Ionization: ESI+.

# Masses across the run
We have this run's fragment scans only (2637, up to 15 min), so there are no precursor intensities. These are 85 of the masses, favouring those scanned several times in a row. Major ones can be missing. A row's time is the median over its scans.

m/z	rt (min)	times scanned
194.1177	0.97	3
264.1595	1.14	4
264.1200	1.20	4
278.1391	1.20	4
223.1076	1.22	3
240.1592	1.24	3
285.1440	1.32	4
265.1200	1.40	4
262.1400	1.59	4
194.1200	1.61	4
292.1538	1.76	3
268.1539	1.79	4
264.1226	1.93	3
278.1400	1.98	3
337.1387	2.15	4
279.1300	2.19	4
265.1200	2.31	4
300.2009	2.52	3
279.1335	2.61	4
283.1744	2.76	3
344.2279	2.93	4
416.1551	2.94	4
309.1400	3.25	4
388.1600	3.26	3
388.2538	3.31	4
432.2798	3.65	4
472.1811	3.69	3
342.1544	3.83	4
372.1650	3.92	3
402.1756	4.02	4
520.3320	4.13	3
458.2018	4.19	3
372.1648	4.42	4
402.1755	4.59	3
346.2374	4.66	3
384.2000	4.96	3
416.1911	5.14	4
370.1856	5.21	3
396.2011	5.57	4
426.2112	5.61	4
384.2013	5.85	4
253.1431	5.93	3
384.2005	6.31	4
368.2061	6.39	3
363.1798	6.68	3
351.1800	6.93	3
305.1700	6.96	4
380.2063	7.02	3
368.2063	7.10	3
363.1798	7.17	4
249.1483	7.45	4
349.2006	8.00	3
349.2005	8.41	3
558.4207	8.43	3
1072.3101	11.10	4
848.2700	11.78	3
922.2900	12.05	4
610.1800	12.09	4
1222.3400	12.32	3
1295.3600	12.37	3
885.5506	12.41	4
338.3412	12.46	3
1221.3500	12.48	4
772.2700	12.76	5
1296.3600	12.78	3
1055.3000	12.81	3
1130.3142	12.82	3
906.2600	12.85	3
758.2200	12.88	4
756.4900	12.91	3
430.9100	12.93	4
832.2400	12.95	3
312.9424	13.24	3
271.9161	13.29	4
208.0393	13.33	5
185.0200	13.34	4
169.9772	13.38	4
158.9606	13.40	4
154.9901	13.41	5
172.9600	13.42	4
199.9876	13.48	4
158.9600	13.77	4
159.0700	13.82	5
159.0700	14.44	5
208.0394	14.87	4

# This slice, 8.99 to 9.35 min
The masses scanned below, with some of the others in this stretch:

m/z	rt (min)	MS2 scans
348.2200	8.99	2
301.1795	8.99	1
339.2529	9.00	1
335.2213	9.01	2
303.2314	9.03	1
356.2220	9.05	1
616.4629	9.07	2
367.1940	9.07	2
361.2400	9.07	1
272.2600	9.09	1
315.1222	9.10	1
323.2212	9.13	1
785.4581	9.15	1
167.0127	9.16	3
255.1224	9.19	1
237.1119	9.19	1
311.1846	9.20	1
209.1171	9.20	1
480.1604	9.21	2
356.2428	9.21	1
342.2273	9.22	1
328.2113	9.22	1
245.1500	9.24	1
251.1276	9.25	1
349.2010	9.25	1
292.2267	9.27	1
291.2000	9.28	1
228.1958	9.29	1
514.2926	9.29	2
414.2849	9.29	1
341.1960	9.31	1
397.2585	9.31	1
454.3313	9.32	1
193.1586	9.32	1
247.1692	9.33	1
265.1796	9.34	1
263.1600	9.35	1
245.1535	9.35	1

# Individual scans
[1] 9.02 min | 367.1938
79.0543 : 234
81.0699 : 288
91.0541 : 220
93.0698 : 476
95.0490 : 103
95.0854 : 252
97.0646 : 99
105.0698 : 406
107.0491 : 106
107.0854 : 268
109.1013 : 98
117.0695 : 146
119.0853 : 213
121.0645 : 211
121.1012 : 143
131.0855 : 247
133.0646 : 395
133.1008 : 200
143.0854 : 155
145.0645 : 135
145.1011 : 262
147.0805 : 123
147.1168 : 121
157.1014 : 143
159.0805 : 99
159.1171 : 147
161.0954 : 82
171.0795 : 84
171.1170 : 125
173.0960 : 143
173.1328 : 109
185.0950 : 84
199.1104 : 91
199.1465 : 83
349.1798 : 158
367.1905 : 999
Formula candidates: C20H31O4S+ 0.86. Top candidate: [M+H]+ of C20H30O4S. Under C20H31O4S+: fragment formulas: 133.0646 C9H9O+, 107.0854 C8H11+, 105.0698 C8H9+, 95.0854 C7H11+, 93.0698 C7H9+, 81.0699 C6H9+. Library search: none.

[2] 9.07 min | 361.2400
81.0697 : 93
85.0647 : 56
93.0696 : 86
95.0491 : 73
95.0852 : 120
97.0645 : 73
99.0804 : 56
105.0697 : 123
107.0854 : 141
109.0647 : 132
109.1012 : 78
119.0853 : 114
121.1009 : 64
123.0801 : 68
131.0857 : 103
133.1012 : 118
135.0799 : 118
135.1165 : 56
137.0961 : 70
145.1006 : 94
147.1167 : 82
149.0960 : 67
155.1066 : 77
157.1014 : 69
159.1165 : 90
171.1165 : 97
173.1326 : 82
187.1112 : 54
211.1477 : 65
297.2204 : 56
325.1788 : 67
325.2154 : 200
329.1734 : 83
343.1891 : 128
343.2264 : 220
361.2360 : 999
Small ions: 135.0799 C9H11O+, 109.0647 C7H9O+, 107.0854 C8H11+, 105.0697 C8H9+, 95.0852 C7H11+. No formula scored well. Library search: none.

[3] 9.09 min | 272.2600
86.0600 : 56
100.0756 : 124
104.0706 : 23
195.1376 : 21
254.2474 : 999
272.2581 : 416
Small ions: 100.0756 C5H10NO+, 86.0600 C4H8NO+. No formula scored well. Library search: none.

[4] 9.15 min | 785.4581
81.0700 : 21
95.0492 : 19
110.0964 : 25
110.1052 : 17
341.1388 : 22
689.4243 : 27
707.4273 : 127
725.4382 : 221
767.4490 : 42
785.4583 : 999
Precursor loses H2O to 767.4490, C2H4O2 to 725.4382. Small ions: 110.0964 C7H12N+, 95.0492 C6H7O+, 81.0700 C6H9+. No formula scored well. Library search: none.

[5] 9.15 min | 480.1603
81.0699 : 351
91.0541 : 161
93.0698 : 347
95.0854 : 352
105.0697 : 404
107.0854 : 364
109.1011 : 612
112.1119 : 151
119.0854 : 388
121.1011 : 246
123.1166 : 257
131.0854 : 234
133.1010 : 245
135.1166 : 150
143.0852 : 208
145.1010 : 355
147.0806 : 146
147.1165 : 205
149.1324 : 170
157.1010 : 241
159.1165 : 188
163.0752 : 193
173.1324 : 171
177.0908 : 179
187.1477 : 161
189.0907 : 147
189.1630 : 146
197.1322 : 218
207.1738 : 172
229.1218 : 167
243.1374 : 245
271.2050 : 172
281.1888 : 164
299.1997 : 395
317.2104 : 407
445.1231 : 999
Precursor loses H2O + NH3 to 445.1231. Small ions: 119.0854 C9H11+, 109.1011 C8H13+, 107.0854 C8H11+, 105.0697 C8H9+, 95.0854 C7H11+. No formula scored well. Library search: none.

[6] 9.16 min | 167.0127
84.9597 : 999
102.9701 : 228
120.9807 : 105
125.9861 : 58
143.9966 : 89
Reads as inorganic or metal-containing ion.

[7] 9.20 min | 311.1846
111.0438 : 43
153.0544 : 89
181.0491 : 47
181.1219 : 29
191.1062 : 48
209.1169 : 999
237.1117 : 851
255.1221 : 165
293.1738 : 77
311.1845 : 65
Precursor loses C4H8 to 255.1221. Tentative composition C17H27O5+.

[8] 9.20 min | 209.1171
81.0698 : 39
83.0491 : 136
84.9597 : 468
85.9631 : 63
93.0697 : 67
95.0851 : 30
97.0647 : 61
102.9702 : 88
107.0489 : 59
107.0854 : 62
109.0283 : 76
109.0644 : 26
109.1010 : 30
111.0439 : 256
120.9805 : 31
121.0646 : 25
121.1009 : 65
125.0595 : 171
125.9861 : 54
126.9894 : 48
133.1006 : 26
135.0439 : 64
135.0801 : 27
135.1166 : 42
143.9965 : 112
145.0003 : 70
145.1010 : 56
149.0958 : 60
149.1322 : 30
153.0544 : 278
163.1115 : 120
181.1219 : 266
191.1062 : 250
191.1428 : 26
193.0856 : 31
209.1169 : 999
Precursor loses H2O to 191.1062, CO to 181.1219, CH2O2 to 163.1115, C4H8 to 153.0544. Composition C12H17O3+; not identified further.

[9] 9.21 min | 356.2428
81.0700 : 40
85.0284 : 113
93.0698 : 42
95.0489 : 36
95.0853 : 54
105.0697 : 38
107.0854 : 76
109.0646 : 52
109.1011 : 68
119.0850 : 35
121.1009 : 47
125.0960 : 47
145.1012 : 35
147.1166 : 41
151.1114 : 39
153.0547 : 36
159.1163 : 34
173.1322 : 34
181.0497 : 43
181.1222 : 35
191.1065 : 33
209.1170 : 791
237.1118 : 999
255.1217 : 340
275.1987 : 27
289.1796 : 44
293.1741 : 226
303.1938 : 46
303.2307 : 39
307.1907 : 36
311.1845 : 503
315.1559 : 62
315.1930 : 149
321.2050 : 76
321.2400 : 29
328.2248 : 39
Precursor loses C2H7N to 311.1845. Fragment formulas: 311.1845 C17H27O5+, 293.1741 C17H25O4+, 255.1217 C13H19O5+, 209.1170 C12H17O3+. Likely formula C19H30O5 ([M+NH4]+, ion C19H34NO5+).

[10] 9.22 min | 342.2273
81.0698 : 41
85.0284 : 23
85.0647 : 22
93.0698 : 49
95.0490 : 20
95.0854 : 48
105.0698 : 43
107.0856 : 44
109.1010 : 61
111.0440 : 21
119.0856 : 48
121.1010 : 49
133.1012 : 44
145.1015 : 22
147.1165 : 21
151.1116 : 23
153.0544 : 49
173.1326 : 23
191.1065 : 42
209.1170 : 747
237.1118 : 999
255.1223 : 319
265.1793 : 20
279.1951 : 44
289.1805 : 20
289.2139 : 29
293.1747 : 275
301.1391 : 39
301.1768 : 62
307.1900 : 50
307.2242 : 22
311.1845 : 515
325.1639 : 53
Precursor loses CH5N to 311.1845. Likely formula C18H28O5 ([M+NH4]+, ion C18H32NO5+).

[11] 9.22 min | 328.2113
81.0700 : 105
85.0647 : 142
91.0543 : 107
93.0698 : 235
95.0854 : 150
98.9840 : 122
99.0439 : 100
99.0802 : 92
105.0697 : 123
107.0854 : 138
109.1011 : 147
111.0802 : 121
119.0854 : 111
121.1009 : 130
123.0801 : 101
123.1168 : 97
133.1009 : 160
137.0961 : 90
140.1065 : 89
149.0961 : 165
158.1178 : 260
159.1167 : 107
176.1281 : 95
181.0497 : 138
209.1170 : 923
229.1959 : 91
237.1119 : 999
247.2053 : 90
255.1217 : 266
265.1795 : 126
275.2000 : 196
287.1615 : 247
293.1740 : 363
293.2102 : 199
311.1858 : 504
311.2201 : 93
Precursor loses H2O + NH3 to 293.1740. Tentative composition C17H30NO5+.

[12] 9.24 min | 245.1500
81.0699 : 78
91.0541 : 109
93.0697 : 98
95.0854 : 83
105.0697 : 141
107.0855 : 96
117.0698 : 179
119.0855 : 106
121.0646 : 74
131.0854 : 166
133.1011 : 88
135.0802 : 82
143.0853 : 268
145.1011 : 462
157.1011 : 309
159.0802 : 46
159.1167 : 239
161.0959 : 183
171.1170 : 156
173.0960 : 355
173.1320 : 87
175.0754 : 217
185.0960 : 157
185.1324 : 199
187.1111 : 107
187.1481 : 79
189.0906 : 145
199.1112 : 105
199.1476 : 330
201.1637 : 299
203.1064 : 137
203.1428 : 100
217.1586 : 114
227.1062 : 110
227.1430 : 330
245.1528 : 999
Small ions: 119.0855 C9H11+, 107.0855 C8H11+, 105.0697 C8H9+, 93.0697 C7H9+, 91.0541 C7H7+. Often a marker: 91.0541 (benzyl or tropylium); isomers are possible. No formula scored well. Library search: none.

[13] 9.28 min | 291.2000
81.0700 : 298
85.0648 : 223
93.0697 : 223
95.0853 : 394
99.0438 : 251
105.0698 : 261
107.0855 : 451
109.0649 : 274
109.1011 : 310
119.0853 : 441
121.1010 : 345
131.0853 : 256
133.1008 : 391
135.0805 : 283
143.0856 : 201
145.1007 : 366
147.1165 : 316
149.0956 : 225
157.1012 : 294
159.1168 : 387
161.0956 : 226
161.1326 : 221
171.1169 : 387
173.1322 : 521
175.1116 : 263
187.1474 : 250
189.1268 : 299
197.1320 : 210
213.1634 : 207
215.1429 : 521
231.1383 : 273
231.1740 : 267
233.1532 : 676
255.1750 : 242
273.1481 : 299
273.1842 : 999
Small ions: 85.0648 C5H9O+, 81.0700 C6H9+. No formula scored well. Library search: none.

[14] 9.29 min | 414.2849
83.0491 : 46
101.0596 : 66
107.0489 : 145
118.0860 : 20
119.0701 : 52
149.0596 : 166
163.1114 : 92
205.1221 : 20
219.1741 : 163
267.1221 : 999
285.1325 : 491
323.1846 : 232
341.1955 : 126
Fragment formulas: 341.1955 C18H29O6+, 285.1325 C14H21O6+, 219.1741 C15H23O+, 163.1114 C11H15O+, 149.0596 C9H9O2+, 107.0489 C7H7O+. Composition C22H40NO6+; not identified further. Much of the strong signal is not assigned to this ion.

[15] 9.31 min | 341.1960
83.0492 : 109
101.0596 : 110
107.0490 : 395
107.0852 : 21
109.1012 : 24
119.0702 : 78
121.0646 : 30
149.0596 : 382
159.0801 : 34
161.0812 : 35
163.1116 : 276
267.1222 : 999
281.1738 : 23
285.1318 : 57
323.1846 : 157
Fragment formulas: 323.1846 C18H27O5+, 267.1222 C14H19O5+, 163.1116 C11H15O+, 149.0596 C9H9O2+, 107.0490 C7H7O+, 101.0596 C5H9O2+. Composition C18H29O6+; not identified further. Class: Benzene and substituted derivatives.

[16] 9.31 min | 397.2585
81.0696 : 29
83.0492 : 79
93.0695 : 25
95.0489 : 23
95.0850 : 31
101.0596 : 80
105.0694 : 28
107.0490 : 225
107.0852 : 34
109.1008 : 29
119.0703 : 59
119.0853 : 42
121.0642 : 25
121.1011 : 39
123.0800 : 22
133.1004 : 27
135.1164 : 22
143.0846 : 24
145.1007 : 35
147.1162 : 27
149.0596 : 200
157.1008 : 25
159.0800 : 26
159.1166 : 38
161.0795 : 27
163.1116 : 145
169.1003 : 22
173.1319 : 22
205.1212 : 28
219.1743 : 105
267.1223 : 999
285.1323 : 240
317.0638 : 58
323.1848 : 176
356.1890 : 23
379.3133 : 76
Likely formula C22H36O6 ([M+H]+, ion C22H37O6+).
Chance of each structure for C22H36O6 [M+H]+: CC(C)(C)c1cc(CCC(=O)OCC(CO)(CO)CO)cc(C(C)(C)C)c1O, p=44%; not listed, p=56%

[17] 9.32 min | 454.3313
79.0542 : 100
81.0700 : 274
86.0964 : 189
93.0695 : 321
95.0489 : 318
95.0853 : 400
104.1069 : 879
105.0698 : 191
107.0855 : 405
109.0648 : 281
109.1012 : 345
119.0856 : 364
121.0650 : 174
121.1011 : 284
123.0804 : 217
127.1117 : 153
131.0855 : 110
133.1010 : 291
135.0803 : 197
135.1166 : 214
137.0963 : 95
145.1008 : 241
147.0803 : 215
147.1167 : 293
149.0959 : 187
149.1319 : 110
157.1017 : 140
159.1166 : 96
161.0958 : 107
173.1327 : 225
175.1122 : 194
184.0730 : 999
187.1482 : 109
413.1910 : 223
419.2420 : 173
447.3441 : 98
Small ions: 119.0856 C9H11+, 109.1012 C8H13+, 107.0855 C8H11+, 104.1069 C5H14NO+, 95.0853 C7H11+. Often a marker: 104.1069 (choline); isomers are possible. No formula scored well. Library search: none.

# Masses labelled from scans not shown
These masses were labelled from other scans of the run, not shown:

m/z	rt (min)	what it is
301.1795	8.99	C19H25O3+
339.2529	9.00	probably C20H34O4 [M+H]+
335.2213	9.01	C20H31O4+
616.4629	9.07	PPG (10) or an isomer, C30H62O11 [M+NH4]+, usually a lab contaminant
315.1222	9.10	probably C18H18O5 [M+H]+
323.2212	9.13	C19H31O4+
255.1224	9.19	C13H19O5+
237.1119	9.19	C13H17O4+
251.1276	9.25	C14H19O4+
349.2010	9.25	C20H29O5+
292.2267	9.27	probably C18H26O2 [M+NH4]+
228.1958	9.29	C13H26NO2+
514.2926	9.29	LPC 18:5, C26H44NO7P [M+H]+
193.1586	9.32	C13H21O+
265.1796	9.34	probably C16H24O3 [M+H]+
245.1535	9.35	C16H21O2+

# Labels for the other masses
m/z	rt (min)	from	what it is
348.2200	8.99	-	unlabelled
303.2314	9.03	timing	probably [M+H-2H2O]+ of the molecule that gives 339.2529 (C20H34O4)
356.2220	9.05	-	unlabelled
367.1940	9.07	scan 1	unlabelled
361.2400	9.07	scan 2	unlabelled
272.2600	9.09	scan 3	unlabelled
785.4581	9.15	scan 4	unlabelled
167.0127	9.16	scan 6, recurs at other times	probably an inorganic or metal-containing ion (perhaps background, or a peak's tail)
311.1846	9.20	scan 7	tentatively C17H27O5+
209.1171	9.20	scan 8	C12H17O3+
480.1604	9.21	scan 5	unlabelled
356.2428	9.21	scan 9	probably C19H30O5 [M+NH4]+
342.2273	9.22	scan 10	probably C18H28O5 [M+NH4]+
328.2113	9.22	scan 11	tentatively C17H30NO5+
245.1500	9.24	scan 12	unlabelled
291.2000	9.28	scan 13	unlabelled
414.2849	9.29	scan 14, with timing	probably [M+NH4]+ of the molecule that gives 397.2585 (C22H36O6)
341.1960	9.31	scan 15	C18H29O6+
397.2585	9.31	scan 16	probably C22H36O6 [M+H]+
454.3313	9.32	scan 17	unlabelled
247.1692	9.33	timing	probably [M+H-H2O]+ of the molecule that gives 265.1796 (C16H24O3)
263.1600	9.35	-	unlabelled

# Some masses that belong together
- At 9.00 min, 2 masses probably come from one molecule, C20H34O4: 339.2529 [M+H]+ and 303.2314 [M+H-2H2O]+.
- At 9.31 min, 2 masses probably come from one molecule, C22H36O6: 397.2585 [M+H]+ and 414.2849 [M+NH4]+.
- At 9.34 min, 2 masses probably come from one molecule, C16H24O3: 265.1796 [M+H]+ and 247.1692 [M+H-H2O]+.